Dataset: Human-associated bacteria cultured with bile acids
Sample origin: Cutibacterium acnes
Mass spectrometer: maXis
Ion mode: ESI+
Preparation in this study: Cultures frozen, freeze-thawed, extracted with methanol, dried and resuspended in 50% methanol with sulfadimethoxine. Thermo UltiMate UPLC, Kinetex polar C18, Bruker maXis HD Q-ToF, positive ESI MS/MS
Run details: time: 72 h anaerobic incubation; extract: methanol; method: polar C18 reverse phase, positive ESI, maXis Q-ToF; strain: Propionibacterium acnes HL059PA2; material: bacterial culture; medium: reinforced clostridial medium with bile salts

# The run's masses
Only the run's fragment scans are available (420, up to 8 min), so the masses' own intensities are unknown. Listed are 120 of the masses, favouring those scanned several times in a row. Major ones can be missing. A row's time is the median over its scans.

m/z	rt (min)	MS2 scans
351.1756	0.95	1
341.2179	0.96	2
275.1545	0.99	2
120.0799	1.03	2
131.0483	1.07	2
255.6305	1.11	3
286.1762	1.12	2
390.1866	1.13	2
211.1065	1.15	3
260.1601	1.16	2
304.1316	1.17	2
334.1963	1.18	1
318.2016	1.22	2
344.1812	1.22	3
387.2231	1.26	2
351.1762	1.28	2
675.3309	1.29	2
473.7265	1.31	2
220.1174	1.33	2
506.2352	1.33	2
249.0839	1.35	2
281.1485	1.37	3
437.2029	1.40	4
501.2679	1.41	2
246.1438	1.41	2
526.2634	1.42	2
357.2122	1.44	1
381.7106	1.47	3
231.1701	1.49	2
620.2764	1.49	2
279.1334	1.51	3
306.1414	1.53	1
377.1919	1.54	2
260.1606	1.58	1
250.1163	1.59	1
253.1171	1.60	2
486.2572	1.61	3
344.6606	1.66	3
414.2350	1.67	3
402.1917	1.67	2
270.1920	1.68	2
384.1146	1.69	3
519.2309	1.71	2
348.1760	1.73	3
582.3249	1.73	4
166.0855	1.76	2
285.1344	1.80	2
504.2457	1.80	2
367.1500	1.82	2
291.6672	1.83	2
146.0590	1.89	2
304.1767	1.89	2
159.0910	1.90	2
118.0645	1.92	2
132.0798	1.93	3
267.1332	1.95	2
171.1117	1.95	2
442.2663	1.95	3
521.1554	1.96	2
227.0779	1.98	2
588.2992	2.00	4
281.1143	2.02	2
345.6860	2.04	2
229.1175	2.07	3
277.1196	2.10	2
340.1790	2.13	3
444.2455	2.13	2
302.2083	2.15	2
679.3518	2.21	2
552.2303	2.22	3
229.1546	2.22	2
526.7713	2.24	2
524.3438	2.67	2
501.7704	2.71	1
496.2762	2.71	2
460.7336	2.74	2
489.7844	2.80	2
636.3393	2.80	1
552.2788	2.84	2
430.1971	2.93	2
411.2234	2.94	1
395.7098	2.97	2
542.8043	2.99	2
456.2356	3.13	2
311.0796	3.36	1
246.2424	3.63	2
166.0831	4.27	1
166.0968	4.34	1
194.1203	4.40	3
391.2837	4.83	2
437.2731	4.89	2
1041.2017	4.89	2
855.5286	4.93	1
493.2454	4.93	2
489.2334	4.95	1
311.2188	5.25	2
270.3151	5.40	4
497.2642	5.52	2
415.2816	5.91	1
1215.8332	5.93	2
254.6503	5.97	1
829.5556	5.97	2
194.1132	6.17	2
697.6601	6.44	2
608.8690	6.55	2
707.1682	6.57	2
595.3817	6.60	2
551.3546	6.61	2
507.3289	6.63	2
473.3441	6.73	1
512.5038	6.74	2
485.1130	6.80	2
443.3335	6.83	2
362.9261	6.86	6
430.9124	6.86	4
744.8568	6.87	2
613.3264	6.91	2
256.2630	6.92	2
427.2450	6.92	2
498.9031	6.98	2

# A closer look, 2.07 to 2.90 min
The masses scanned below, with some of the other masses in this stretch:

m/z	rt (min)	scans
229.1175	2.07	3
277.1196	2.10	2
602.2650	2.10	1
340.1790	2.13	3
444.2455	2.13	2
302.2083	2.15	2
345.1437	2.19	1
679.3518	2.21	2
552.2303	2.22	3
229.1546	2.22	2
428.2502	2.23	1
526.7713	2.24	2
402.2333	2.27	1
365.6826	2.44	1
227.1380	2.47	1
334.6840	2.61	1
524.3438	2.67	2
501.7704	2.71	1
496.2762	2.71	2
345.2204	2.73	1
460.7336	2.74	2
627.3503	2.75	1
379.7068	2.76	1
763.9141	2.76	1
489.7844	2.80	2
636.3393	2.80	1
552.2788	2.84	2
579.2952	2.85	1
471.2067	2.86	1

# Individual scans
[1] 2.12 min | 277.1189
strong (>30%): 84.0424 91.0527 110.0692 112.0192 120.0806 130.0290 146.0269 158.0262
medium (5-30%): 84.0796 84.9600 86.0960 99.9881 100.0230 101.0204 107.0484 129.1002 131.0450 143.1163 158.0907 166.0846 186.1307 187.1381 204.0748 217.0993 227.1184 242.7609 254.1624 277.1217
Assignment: Ion formula probably C14H17N2O4+. This scan alone may not settle the call.

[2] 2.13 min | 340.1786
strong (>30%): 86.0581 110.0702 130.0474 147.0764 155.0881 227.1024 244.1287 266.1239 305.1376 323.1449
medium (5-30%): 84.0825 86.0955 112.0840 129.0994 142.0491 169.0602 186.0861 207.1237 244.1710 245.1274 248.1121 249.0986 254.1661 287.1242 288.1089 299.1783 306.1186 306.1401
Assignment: Ion formula probably C18H22N5O2+. This scan alone may not settle the call.

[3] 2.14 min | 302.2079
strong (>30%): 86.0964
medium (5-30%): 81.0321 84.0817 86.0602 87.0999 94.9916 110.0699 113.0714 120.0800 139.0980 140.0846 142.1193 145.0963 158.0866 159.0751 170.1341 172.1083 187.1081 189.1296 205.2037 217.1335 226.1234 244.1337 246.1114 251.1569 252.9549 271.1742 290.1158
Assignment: Ion formula probably C14H28N3O4+. This scan alone may not settle the call.
Peak assignments: 81.0321 = C3H3N3+•; 84.0817 = C5H10N+; 86.0602 = C4H8NO+; 86.0964 = C5H12N+; 113.0714 = C5H9N2O+; 120.0800 = C8H10N+; 145.0963 = C6H13N2O2+; 172.1083 = C7H14N3O2+; 187.1081 = C8H15N2O3+; 217.1335 = C13H17N2O+
Chance of each structure for C14H27N3O4 [M+H]+: Leu-Gly-Ile, CCC(C)C(NC(=O)CNC(=O)C(N)CC(C)C)C(=O)O 11%; Gly-Ile-Ile, CCC(C)C(NC(=O)C(NC(=O)CN)C(C)CC)C(=O)O 7%; Leu-Ile-Gly, CCC(C)C(NC(=O)C(N)CC(C)C)C(=O)NCC(=O)O 7%; Ile-Gly-Ile, CCC(C)C(N)C(=O)NCC(=O)NC(C(=O)O)C(C)CC 6%; CC(C)CC(N)C(=O)NCC(=O)NC(CC(C)C)C(=O)O 4%; not listed 65%

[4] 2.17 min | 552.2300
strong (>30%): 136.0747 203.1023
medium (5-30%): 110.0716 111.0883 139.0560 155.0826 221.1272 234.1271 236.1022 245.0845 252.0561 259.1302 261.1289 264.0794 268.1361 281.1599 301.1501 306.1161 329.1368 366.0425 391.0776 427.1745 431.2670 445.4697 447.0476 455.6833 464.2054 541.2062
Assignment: Likely formula C24H33N5O10 ([M+H]+, ion C24H34N5O10+). This scan alone may not settle the call.
Peak assignments: 110.0716 = C5H8N3+; 203.1023 = C8H15N2O4+; 234.1271 = C17H16N+; 236.1022 = C11H14N3O3+; 259.1302 = C11H19N2O5+; 261.1289 = C19H17O+; 366.0425 = C13H10N4O9+•; 391.0776 = C17H15N2O9+; 427.1745 = C22H25N3O6+•; 464.2054 = C22H30N3O8+ (C2H4N2O2 lost)
Chance of each structure for C24H33N5O10 [M+H]+: CC(NC(=O)C(N)CC(=O)O)C(=O)NC(Cc1ccc(O)cc1)C(=O)N1CCCC1C(=O)NC(CO)C(=O)O 49%; not listed 51%

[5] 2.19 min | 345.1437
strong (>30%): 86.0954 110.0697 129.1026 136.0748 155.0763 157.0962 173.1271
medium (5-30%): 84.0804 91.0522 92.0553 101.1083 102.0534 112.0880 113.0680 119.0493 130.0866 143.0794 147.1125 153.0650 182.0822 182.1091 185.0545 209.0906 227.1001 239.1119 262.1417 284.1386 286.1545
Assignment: Ion formula probably C18H21N2O5+. This scan alone may not settle the call.

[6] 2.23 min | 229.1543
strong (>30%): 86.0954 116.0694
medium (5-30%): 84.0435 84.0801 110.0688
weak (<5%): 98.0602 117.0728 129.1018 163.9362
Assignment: The ion is C11H21N2O3+. This scan alone may not settle the call.

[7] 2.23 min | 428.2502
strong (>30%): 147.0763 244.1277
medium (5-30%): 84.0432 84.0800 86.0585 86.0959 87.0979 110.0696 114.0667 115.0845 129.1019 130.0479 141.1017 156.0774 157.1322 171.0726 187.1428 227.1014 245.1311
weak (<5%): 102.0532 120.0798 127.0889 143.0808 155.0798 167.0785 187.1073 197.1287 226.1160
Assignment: Likely formula C19H33N5O6 ([M+H]+, ion C19H34N5O6+). Likely class: Polypeptides. This scan alone may not settle the call.
Peak assignments: 84.0800 = C5H10N+; 86.0959 = C5H12N+; 114.0667 = C4H8N3O+; 129.1019 = C6H13N2O+; 141.1017 = C7H13N2O+; 147.0763 = C5H11N2O3+; 156.0774 = C6H10N3O2+; 187.1073 = C8H15N2O3+; 197.1287 = C10H17N2O2+; 244.1277 = C10H18N3O4+
Chance of each structure for C19H33N5O6 [M+H]+: CCC(C)C(NC(=O)C(C)N)C(=O)N1CCCC1C(=O)NC(CCC(N)=O)C(=O)O (in silico) 11%; CC(C)CC(NC(=O)C(C)N)C(=O)N1CCCC1C(=O)NC(CCC(N)=O)C(=O)O (in silico) 7%; not listed 82%

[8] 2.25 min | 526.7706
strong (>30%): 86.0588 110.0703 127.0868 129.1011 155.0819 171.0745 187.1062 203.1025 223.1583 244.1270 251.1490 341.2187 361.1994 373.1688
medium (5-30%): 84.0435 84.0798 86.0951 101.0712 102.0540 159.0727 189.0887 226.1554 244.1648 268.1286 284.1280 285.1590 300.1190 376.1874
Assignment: By mass alone: 127.0868 C6H11N2O+, 102.0540 C4H8NO2+, 101.0712 C4H9N2O+, 84.0798 C5H10N+, 84.0435 C4H6NO+. Formula: undetermined. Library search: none.

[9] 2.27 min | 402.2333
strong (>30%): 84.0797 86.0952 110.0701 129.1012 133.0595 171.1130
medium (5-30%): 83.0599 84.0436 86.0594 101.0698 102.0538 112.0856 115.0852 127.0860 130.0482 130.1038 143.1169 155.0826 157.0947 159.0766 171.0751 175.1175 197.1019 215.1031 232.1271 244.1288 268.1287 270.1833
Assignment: Likely formula C17H31N5O6 ([M+H]+, ion C17H32N5O6+). This scan alone may not settle the call.
Peak assignments: 83.0599 = C4H7N2+; 84.0436 = C4H6NO+; 86.0594 = C4H8NO+; 127.0860 = C6H11N2O+; 159.0766 = C6H11N2O3+; 171.0751 = C5H9N5O2+•; 171.1130 = C8H15N2O2+; 197.1019 = C7H17O6+; 215.1031 = C9H15N2O4+; 244.1288 = C10H18N3O4+; 268.1287 = C12H18N3O4+

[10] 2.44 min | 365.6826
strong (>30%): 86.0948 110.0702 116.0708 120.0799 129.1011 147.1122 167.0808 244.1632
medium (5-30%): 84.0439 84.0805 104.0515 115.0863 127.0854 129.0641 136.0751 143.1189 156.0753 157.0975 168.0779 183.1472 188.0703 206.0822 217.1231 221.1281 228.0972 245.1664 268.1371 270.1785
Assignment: By mass alone: 147.1122 C6H15N2O2+, 120.0799 C8H10N+, 116.0708 C5H10NO2+, 115.0863 C5H11N2O+, 84.0805 C5H10N+, 84.0439 C4H6NO+. Formula: undetermined. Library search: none.

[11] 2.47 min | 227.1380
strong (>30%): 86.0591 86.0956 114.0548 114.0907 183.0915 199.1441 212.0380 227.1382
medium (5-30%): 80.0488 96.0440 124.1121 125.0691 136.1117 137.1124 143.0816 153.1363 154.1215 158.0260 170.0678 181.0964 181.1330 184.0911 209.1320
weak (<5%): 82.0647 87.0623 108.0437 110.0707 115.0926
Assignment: [M+H]+ of C11H18N2O3; probably cyclo(L-Leu-L-4-Hyp), CC(C)CC1NC(=O)C2CC(O)CN2C1=O or a near isomer. Likely class: Carboxylic acids and derivatives.
Peak assignments: 80.0488 = C5H6N+; 82.0647 = C5H8N+; 86.0591 = C4H8NO+; 86.0956 = C5H12N+; 96.0440 = C5H6NO+; 108.0437 = C6H6NO+; 114.0548 = C5H8NO2+; 114.0907 = C6H12NO+; 124.1121 = C8H14N+; 136.1117 = C9H14N+ (C2H5NO3 lost); 143.0816 = C6H11N2O2+ (C5H8O lost); 170.0678 = C7H10N2O3+•; 181.0964 = C9H13N2O2+ (C2H6O lost); 181.1330 = C10H17N2O+ (CH2O2 lost); 199.1441 = C10H19N2O2+ (CO lost); 227.1382 = C11H19N2O3+ precursor
Chance of each structure for C11H18N2O3 [M+H]+: cyclo(L-Leu-L-4-Hyp), CC(C)CC1NC(=O)C2CC(O)CN2C1=O 26%; CC(C)CC1NC(=O)C2C(O)CCN2C1=O 13%; CCC(C)C1NC(=O)C2CC(O)CN2C1=O 5%; not listed 56%

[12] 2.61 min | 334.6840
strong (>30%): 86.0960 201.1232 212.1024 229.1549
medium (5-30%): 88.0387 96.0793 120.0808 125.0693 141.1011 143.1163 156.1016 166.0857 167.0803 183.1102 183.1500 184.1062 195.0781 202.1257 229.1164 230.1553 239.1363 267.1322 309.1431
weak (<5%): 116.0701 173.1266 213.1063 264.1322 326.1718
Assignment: By mass alone: 120.0808 C8H10N+, 88.0387 C3H6NO2+, 86.0960 C5H12N+. Formula: undetermined. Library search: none.

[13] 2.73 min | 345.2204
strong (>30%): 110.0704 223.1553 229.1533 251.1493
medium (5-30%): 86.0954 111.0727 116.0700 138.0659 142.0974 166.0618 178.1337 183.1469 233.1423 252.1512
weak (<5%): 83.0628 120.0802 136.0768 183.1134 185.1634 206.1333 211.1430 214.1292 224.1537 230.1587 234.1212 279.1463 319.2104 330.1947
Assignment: Reads as magnesium adduct ion (MgC13H34N2O5Na+).

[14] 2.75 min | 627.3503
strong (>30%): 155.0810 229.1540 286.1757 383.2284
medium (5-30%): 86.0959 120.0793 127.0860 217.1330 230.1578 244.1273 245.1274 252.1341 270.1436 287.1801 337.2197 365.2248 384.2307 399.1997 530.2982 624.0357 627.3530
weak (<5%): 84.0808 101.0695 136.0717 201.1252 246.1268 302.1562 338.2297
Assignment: [M+H]+ of C32H46N6O7; probably Isoleucine, L-prolyl-phenylalanyl-prolylglycyl-prolyl-, CCC(C)C(NC(=O)C1CCCN1C(=O)CNC(=O)C1CCCN1C(=O)C(Cc1ccccc1)NC(=O)C1CCCN1)C(=O)O or a near isomer. Likely class: Polypeptides.
Peak assignments: 86.0959 = C5H12N+; 127.0860 = C6H11N2O+; 155.0810 = C7H11N2O2+; 217.1330 = C13H17N2O+; 229.1540 = C11H21N2O3+; 245.1274 = C14H17N2O2+; 246.1268 = C18H16N+; 252.1341 = C12H18N3O3+; 286.1757 = C13H24N3O4+; 337.2197 = C12H29N6O5+; 383.2284 = C18H31N4O5+; 399.1997 = C16H27N6O6+; 530.2982 = C27H40N5O6+ (C5H7NO lost); 627.3530 = C32H47N6O7+ precursor

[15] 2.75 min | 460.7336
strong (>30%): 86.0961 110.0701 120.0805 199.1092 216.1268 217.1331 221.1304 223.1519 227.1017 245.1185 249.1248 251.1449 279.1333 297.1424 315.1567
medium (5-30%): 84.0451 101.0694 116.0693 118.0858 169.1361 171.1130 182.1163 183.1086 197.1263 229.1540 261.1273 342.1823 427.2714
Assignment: By mass alone: 120.0805 C8H10N+, 118.0858 C5H12NO2+, 86.0961 C5H12N+, 84.0451 C4H6NO+. Formula: undetermined. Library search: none.

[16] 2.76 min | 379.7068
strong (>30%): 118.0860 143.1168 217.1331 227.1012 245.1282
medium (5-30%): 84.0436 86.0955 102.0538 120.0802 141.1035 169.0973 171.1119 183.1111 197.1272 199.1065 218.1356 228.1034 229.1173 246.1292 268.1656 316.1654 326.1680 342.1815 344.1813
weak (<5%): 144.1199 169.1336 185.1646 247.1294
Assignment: By mass alone: 120.0802 C8H10N+, 118.0860 C5H12NO2+, 86.0955 C5H12N+, 84.0436 C4H6NO+. Formula: undetermined. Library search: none.

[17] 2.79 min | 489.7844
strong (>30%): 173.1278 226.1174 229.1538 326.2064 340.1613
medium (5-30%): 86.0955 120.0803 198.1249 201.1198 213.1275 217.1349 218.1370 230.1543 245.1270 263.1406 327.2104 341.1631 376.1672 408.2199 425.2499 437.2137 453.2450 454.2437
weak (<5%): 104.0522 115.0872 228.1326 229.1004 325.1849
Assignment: By mass alone: 120.0803 C8H10N+, 86.0955 C5H12N+. Formula: undetermined. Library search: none.

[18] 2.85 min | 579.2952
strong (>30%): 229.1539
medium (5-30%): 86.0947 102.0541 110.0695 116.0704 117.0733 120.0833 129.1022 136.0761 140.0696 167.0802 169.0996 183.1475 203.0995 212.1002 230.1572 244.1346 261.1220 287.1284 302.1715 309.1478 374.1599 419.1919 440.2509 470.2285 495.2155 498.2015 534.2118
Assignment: By mass alone: 136.0761 C8H10NO+, 116.0704 C5H10NO2+, 102.0541 C4H8NO2+. Formula: undetermined. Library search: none.

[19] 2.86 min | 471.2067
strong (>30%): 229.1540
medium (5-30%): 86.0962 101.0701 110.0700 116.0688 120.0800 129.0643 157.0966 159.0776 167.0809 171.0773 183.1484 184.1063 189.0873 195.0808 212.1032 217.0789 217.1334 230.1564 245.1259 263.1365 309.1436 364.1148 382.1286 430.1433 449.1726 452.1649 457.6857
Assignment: By mass alone: 120.0800 C8H10N+, 101.0701 C4H9N2O+, 86.0962 C5H12N+. Formula: undetermined. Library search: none.

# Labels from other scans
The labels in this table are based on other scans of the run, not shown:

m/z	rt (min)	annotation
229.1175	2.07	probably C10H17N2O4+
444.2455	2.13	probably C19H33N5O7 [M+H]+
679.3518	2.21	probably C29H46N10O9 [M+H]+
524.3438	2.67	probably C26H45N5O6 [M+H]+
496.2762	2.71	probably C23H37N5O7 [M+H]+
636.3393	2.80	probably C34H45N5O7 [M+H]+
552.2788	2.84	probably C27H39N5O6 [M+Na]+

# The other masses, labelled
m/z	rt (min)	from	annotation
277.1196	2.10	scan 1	tentatively C14H17N2O4+
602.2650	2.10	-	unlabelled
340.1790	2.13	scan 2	tentatively C18H22N5O2+
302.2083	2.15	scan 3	tentatively C14H28N3O4+
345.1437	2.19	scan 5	tentatively C18H21N2O5+
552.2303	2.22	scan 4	probably C24H33N5O10 [M+H]+
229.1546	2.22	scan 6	probably C11H21N2O3+
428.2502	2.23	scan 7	probably C19H33N5O6 [M+H]+
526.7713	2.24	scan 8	unlabelled
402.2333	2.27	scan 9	probably C17H31N5O6 [M+H]+
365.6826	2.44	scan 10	unlabelled
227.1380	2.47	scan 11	likely cyclo(L-Leu-L-4-Hyp) or an isomer, C11H18N2O3 [M+H]+
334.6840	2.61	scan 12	unlabelled
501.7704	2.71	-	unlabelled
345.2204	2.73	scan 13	probably a magnesium adduct ion
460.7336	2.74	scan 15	unlabelled
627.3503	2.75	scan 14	likely Isoleucine, L-prolyl-phenylalanyl-prolylglycyl-prolyl- or an isomer, C32H46N6O7 [M+H]+
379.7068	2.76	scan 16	unlabelled
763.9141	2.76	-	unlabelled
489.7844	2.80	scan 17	unlabelled
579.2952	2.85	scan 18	unlabelled
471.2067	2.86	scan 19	unlabelled